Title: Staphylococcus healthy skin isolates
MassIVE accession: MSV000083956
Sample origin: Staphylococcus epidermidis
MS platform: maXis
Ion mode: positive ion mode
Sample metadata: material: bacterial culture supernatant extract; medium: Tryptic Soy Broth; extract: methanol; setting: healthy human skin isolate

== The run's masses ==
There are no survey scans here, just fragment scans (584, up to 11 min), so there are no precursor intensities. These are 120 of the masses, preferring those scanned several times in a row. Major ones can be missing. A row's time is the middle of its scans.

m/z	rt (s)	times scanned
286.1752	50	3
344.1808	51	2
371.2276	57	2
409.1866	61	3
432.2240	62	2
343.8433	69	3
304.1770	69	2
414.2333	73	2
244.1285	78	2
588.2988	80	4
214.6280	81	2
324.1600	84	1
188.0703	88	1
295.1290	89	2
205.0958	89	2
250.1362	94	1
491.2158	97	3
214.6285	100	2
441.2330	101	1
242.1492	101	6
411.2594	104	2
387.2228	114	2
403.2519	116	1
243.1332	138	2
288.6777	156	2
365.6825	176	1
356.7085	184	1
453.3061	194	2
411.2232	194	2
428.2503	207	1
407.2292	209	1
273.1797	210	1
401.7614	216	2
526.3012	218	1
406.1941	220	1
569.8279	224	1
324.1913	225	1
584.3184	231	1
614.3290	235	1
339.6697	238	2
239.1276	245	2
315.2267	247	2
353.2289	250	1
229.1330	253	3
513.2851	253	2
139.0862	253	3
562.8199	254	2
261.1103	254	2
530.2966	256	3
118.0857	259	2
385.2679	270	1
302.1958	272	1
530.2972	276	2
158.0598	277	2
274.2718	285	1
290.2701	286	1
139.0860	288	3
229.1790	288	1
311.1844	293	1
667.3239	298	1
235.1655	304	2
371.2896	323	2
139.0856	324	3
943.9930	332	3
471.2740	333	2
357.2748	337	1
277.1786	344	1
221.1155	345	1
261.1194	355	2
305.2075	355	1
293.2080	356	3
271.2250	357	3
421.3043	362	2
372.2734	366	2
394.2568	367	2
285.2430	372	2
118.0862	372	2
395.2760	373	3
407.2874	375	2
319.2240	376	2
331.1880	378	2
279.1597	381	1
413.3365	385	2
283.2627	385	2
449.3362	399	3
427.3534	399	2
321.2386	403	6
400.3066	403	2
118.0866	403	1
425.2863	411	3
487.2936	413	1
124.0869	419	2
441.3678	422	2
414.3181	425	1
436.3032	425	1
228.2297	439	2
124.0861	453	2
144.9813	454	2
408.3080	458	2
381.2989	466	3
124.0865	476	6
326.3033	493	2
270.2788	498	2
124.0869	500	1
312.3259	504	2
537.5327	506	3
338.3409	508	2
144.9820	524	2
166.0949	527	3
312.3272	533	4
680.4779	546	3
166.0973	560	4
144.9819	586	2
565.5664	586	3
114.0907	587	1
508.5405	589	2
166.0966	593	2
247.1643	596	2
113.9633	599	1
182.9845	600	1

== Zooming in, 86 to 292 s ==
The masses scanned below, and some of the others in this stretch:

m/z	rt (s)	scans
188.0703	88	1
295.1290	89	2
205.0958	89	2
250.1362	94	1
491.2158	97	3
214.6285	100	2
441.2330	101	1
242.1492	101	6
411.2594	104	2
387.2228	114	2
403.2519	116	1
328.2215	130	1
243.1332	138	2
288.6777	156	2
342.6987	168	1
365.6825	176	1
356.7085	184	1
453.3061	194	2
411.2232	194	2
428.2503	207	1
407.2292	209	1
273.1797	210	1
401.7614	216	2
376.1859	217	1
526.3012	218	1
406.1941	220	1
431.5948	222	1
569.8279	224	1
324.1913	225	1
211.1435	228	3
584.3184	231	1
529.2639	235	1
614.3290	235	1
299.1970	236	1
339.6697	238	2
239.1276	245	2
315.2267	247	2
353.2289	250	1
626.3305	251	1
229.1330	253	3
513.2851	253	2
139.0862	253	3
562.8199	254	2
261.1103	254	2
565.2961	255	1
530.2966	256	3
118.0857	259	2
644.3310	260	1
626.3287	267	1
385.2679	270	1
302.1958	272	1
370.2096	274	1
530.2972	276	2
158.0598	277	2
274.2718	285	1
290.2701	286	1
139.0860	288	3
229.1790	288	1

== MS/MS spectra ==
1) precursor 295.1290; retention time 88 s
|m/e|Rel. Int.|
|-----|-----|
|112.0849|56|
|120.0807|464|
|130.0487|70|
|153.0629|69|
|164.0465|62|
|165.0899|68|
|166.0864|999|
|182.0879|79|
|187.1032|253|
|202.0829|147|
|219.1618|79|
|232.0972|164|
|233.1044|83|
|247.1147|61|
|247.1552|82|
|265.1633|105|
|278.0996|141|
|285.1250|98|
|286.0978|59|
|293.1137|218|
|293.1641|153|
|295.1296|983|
Tentatively Glutamylphenylalanine, NC(CCC(=O)NC(Cc1ccccc1)C(=O)O)C(=O)O (C14H18N2O5, [M+H]+). Class: Carboxylic acids and derivatives.
Peak assignments:
  120.0807: C8H10N+
  130.0487: C5H8NO3+
  165.0899: C10H13O2+
  166.0864: C9H12NO2+
  232.0972: C13H14NO3+ (loss of CH5NO2)
  278.0996: C14H16NO5+ (loss of NH3)
  295.1296: precursor
Chance of each structure for C14H18N2O5 [M+H]+:
  Glutamylphenylalanine, NC(CCC(=O)NC(Cc1ccccc1)C(=O)O)C(=O)O, p=0.56
  other, p=0.44

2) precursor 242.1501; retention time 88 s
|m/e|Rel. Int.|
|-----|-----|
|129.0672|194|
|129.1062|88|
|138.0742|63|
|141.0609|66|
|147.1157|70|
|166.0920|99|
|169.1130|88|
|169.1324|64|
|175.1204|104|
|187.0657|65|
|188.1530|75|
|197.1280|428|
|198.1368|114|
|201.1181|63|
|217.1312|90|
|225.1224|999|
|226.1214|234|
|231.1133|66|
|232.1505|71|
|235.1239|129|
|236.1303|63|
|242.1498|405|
Tentative composition C11H20N3O3+. A better scan would help confirm this.
Peak assignments:
  129.0672: C5H9N2O2+
  169.1324: C9H17N2O+ (loss of C2H3NO2)
  197.1280: C10H17N2O2+ (loss of CH3NO)
  225.1224: C11H17N2O3+ (loss of NH3)
  242.1498: precursor

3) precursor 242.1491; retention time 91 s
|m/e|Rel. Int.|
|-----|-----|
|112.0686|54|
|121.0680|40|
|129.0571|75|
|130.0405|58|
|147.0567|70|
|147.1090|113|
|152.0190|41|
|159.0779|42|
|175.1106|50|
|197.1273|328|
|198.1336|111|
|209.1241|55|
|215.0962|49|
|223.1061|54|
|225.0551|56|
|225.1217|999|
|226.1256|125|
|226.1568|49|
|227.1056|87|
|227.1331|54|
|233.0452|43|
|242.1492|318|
Tentative composition C11H20N3O3+. A better scan would help confirm this.
Peak assignments:
  130.0405: C7H4N3+
  147.0567: C8H7N2O+
  159.0779: C6H11N2O3+ (loss of C5H9N)
  197.1273: C10H17N2O2+ (loss of CH3NO)
  225.1217: C11H17N2O3+ (loss of NH3)
  242.1492: precursor

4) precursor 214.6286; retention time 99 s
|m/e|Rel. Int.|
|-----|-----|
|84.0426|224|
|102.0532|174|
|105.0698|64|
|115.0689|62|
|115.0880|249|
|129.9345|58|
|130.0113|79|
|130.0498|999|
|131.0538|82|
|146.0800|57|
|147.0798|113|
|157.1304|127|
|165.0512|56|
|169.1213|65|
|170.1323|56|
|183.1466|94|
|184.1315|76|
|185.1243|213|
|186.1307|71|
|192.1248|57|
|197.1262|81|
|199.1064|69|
Unknown.

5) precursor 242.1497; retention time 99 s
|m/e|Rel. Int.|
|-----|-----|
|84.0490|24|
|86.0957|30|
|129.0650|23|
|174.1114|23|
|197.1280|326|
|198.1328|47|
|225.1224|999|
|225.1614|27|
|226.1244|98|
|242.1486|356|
[M+H]+ of C11H19N3O3; probably CC(C)CC1NC(=O)C(CCC(N)=O)NC1=O or a near isomer. Class: Carboxylic acids and derivatives.
Peak assignments:
  197.1280: C10H17N2O2+ (loss of CH3NO)
  225.1224: C11H17N2O3+ (loss of NH3)
  242.1486: precursor

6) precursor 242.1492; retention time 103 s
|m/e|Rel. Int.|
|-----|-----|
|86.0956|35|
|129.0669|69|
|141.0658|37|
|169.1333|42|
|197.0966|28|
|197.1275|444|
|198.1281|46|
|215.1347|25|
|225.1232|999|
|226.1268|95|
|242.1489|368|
[M+H]+ of C11H19N3O3; probably CC(C)CC1NC(=O)C(CCC(N)=O)NC1=O or a near isomer. Class: Carboxylic acids and derivatives.
Peak assignments:
  129.0669: C5H9N2O2+
  169.1333: C9H17N2O+ (loss of C2H3NO2)
  197.1275: C10H17N2O2+ (loss of CH3NO)
  225.1232: C11H17N2O3+ (loss of NH3)
  242.1489: precursor

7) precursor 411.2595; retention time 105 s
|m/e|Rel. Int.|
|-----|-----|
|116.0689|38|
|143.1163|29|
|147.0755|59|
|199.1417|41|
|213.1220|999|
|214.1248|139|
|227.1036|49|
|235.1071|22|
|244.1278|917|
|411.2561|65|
[M+H]+ of C20H34N4O5; probably CC(C)C(N)C(=O)NC(C(=O)N1CCCC1C(=O)N1CCCC1C(=O)O)C(C)C or a near isomer. Class: Polypeptides.
Peak assignments:
  147.0755: C5H11N2O3+
  199.1417: C10H19N2O2+
  213.1220: C10H17N2O3+
  227.1036: C10H15N2O4+
  244.1278: C10H18N3O4+
  411.2561: precursor

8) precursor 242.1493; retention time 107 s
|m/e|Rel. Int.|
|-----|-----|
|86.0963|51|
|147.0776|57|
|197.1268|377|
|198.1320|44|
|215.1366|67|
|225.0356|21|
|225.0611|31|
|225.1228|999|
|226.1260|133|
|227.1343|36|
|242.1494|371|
[M+H]+ of C11H19N3O3; probably CC(C)CC1NC(=O)C(CCC(N)=O)NC1=O or a near isomer. Class: Carboxylic acids and derivatives.
Peak assignments:
  86.0963: C5H12N+
  147.0776: C5H11N2O3+ (loss of C6H9N)
  197.1268: C10H17N2O2+ (loss of CH3NO)
  215.1366: C10H19N2O3+ (loss of HCN)
  225.1228: C11H17N2O3+ (loss of NH3)
  242.1494: precursor

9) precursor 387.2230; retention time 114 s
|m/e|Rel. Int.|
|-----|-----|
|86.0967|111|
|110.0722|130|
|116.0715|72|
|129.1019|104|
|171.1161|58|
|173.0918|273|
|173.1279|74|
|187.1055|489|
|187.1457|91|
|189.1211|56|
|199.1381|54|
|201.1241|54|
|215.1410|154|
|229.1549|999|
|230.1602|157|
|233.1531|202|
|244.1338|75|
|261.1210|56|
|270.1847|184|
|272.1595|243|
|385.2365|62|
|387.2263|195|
Ion C17H31N4O6+, likely [M+H]+ of C17H30N4O6; structure open.
Peak assignments:
  86.0967: C5H12N+
  110.0722: C5H8N3+
  116.0715: C5H10NO2+
  129.1019: C6H13N2O+
  171.1161: C13H15+
  173.0918: C7H13N2O3+
  173.1279: C8H17N2O2+
  187.1055: C8H15N2O3+
  189.1211: C8H17N2O3+
  201.1241: C9H17N2O3+
  229.1549: C11H21N2O3+
  233.1531: C15H21O2+
  244.1338: C15H18NO2+
  272.1595: C12H22N3O4+
  387.2263: precursor

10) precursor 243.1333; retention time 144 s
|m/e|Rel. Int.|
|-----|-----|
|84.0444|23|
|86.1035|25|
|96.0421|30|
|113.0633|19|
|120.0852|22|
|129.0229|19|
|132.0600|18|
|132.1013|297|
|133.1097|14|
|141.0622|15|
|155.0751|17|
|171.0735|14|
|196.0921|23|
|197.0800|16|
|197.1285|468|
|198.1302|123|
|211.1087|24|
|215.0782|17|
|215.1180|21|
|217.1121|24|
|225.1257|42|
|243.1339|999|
[M+H]+ of C11H18N2O4; a weak lead is Pyroglutamylleucine, CC(C)CC(NC(=O)C1CCC(=O)N1)C(=O)O or something close to it. Class: Carboxylic acids and derivatives. A better scan would help confirm this.
Peak assignments:
  84.0444: C4H6NO+
  132.1013: C6H14NO2+
  197.1285: C10H17N2O2+ (loss of CH2O2)
  211.1087: C10H15N2O3+ (loss of CH4O)
  225.1257: C11H17N2O3+ (loss of H2O)
  243.1339: precursor

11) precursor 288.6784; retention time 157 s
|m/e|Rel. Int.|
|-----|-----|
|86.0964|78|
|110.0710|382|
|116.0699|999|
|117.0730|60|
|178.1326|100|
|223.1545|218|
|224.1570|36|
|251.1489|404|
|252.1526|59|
Small ions: 86.0964 C5H12N+.

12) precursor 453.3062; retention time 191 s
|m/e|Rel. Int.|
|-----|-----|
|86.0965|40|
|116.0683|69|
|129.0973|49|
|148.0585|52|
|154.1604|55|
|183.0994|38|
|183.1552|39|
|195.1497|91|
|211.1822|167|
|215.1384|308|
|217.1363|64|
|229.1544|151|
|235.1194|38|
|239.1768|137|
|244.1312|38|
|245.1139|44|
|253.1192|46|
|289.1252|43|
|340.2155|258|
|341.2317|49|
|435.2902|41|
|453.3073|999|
Tentative composition C23H41N4O5+. A better scan would help confirm this.
Peak assignments:
  86.0965: C5H12N+
  154.1604: C10H20N+
  195.1497: C11H19N2O+
  211.1822: C12H23N2O+
  215.1384: C10H19N2O3+
  229.1544: C11H21N2O3+
  235.1194: C11H15N4O2+
  245.1139: C10H17N2O5+
  253.1192: C12H17N2O4+
  453.3073: precursor

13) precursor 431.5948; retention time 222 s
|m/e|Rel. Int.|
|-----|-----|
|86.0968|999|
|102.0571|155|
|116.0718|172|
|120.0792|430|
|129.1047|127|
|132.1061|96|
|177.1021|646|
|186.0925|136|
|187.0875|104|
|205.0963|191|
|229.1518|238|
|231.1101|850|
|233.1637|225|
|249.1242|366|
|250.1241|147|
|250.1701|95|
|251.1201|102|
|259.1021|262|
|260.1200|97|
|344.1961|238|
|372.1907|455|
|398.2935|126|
Small ions: 116.0718 C5H10NO2+, 86.0968 C5H12N+. Often a marker: 86.0968 (leucine or isoleucine immonium); isomers are possible.

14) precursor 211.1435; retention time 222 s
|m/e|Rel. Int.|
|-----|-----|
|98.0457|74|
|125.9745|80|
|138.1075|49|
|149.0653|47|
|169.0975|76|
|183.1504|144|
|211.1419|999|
Ion C11H19N2O2+, likely [M+H]+ of C11H18N2O2; structure open.
Peak assignments:
  169.0975: C8H13N2O2+ (loss of C3H6)
  183.1504: C10H19N2O+ (loss of CO)
  211.1419: precursor
Chance of each structure for C11H18N2O2 [M+H]+:
  Cyclo(proline-leucine), CC(C)CC1NC(=O)C2CCCN2C1=O, p=0.14
  other, p=0.86

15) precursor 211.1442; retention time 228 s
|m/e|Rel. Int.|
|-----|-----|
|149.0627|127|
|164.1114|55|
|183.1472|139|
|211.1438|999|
Tentative composition C11H19N2O2+.

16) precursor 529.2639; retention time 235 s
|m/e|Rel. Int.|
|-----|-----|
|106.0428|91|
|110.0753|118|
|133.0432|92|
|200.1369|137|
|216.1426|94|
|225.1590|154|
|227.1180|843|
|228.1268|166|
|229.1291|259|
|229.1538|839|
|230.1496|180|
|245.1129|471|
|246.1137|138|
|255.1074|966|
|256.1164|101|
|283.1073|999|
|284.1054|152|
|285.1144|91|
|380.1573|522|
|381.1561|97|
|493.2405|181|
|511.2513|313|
Tentative composition C27H37N4O7+. Another ion of the same compound would help confirm this.
Peak assignments:
  200.1369: C9H18N3O2+
  225.1590: C12H21N2O2+
  227.1180: C14H15N2O+
  229.1291: C9H17N4O3+
  229.1538: C11H21N2O3+
  230.1496: C10H20N3O3+
  245.1129: C10H17N2O5+
  255.1074: C10H15N4O4+
  283.1073: C16H15N2O3+
  493.2405: C27H33N4O5+ (loss of 2 H2O)
  511.2513: C27H35N4O6+ (loss of H2O)

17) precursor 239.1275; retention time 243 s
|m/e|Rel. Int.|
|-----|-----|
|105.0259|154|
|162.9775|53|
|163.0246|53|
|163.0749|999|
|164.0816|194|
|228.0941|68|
Ion C13H19O4+, likely [M+H]+ of C13H18O4; structure open. Class: Benzene and substituted derivatives. A better scan would help confirm this.
Peak assignments:
  163.0749: C10H11O2+ (loss of C3H8O2)

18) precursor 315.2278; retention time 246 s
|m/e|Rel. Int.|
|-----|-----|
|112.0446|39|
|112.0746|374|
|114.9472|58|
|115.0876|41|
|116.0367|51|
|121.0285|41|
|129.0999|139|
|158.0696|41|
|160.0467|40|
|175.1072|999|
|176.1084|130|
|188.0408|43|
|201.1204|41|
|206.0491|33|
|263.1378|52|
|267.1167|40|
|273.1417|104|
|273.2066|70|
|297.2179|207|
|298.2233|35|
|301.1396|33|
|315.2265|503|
Ion C16H31N2O4+, likely [M+H]+ of C16H30N2O4; structure open. A better scan would help confirm this.
Peak assignments:
  112.0746: C6H10NO+
  115.0876: C5H11N2O+
  121.0285: C7H5O2+
  175.1072: C7H15N2O3+
  273.2066: C15H29O4+ (loss of CH2N2)
  297.2179: C16H29N2O3+ (loss of H2O)
  315.2265: precursor
Chance of each structure for C16H30N2O4 [M+H]+:
  CCCCCCCCC(=O)NC(CCCNC(C)=O)C(=O)O (in silico), p=0.06
  CCCCCCCCC(=O)NCCCC(NC(C)=O)C(=O)O (in silico), p=0.04
  other, p=0.90

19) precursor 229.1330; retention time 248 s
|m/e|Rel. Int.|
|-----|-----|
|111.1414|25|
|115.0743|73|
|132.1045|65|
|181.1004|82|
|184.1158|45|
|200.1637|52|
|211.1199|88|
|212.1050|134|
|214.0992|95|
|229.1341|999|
Ion formula C14H17N2O+; adduct and structure open. A better scan would help confirm this.

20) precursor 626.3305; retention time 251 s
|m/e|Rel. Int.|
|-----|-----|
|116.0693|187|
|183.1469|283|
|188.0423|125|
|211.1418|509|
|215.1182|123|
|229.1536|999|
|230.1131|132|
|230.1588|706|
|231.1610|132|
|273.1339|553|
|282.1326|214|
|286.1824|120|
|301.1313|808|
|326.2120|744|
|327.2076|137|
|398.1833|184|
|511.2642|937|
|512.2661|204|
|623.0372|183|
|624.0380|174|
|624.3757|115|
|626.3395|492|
Ion C31H44N7O7+, likely [M+H]+ of C31H43N7O7; structure open. A better scan would help confirm this.
Peak assignments:
  215.1182: C13H15N2O+
  229.1536: C11H21N2O3+
  230.1588: C9H20N5O2+
  398.1833: C20H24N5O4+

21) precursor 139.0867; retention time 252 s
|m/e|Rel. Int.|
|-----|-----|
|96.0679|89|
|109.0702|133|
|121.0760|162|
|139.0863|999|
Ion C7H11N2O+, likely [M+H]+ of C7H10N2O; structure open.
Peak assignments:
  121.0760: C7H9N2+ (loss of H2O)
  139.0863: precursor
Chance of each structure for C7H10N2O [M+H]+:
  5,6-diaminobicyclo[2.2.1]hepta-2,4-dien-1-ol, NC1=C2C=CC(O)(C2)C1N, p=0.27
  2-methyl-4,5,6,6a-tetrahydrocyclopenta[d]imidazol-5-ol, CC1=NC2CC(O)CC2=N1, p=0.03
  3-(3,4-dihydropyridazin-6-yl)propanal, O=CCCC1=CCCN=N1, p=0.03
  other, p=0.67

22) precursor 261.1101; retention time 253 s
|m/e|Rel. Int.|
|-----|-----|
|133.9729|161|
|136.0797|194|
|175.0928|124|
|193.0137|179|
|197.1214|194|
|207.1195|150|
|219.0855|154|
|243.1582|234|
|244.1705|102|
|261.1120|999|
Tentative composition C15H17O4+. A better scan would help confirm this. Some main peaks are unassigned, so the spectrum may be mixed.

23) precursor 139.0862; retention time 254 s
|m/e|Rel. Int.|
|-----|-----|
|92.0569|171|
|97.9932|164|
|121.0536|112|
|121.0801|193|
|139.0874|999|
Ion formula C7H11N2O+; adduct and structure open. A better scan would help confirm this.

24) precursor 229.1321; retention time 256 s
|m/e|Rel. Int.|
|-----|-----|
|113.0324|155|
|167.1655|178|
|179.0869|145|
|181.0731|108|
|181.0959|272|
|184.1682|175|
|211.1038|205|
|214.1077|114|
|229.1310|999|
Tentative composition C14H17N2O+. A better scan would help confirm this.

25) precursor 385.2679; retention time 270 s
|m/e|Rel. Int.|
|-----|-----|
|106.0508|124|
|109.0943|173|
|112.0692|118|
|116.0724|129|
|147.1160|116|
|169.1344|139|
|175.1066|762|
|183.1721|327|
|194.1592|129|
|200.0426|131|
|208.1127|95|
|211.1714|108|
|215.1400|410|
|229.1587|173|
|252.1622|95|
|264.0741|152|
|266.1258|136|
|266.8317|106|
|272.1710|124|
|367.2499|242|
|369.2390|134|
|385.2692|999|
Candidate ion formulas, none certain: C20H37N2O5+ 0.11.

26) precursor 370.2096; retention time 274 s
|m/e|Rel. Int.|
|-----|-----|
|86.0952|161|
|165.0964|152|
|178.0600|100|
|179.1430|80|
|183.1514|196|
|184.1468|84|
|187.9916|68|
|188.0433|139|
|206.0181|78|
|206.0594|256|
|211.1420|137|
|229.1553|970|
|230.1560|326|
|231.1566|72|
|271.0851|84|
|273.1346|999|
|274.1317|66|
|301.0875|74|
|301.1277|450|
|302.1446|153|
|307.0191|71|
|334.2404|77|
Precursor loses C5H8 to 302.1446. Small ions: 86.0952 C5H12N+. Often a marker: 86.0952 (leucine or isoleucine immonium); isomers are possible.

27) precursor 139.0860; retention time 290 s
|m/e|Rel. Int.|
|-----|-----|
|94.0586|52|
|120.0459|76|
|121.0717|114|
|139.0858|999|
Tentative composition C7H11N2O+.

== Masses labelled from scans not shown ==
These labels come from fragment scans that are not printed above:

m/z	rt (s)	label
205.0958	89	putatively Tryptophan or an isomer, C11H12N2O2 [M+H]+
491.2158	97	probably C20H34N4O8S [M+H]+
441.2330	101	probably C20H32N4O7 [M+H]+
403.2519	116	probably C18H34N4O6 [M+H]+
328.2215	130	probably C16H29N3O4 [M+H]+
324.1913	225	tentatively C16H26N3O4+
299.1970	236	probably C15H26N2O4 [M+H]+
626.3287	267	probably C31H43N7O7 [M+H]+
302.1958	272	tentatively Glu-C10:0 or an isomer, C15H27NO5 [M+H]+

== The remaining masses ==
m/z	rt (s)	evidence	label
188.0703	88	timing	probably [M+H-NH3]+ of the molecule that gives 205.0958 (putatively Tryptophan or an isomer)
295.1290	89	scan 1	tentatively Glutamylphenylalanine, C14H18N2O5 [M+H]+
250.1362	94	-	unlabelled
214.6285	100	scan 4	unlabelled
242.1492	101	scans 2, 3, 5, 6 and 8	likely CC(C)CC1NC(=O)C(CCC(N)=O)NC1=O or an isomer, C11H19N3O3 [M+H]+
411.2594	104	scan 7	likely CC(C)C(N)C(=O)NC(C(=O)N1CCCC1C(=O)N1CCCC1C(=O)O)C(C)C or an isomer, C20H34N4O5 [M+H]+
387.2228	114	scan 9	probably C17H30N4O6 [M+H]+
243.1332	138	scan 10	tentatively Pyroglutamylleucine or an isomer, C11H18N2O4 [M+H]+
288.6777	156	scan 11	unlabelled
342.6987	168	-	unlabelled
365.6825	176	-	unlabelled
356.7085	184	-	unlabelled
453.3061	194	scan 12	tentatively C23H41N4O5+
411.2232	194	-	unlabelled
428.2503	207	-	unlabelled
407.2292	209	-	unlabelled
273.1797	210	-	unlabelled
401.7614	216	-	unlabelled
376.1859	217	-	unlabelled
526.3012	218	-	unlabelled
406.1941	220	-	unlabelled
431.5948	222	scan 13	unlabelled
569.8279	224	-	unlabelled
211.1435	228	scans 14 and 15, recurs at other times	probably C11H18N2O2 [M+H]+ (perhaps background, or a peak's tail)
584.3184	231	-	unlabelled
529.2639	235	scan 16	tentatively C27H37N4O7+
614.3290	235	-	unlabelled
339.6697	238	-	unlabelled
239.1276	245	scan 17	probably C13H18O4 [M+H]+
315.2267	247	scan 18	probably C16H30N2O4 [M+H]+
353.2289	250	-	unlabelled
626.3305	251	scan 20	probably C31H43N7O7 [M+H]+
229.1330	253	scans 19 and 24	probably C14H17N2O+
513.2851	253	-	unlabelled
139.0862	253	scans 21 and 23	probably C7H10N2O [M+H]+
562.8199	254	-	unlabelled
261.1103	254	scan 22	tentatively C15H17O4+ (the spectrum may be mixed)
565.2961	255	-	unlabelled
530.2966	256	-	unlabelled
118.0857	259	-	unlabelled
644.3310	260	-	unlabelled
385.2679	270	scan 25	unlabelled
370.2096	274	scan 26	unlabelled
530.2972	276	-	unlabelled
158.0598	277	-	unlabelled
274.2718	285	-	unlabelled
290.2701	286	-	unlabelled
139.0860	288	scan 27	tentatively C7H11N2O+
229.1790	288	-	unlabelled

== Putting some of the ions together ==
- At 89 s, 2 masses probably come from one molecule, putatively Tryptophan or an isomer (C11H12N2O2): 205.0958 [M+H]+ and 188.0703 [M+H-NH3]+.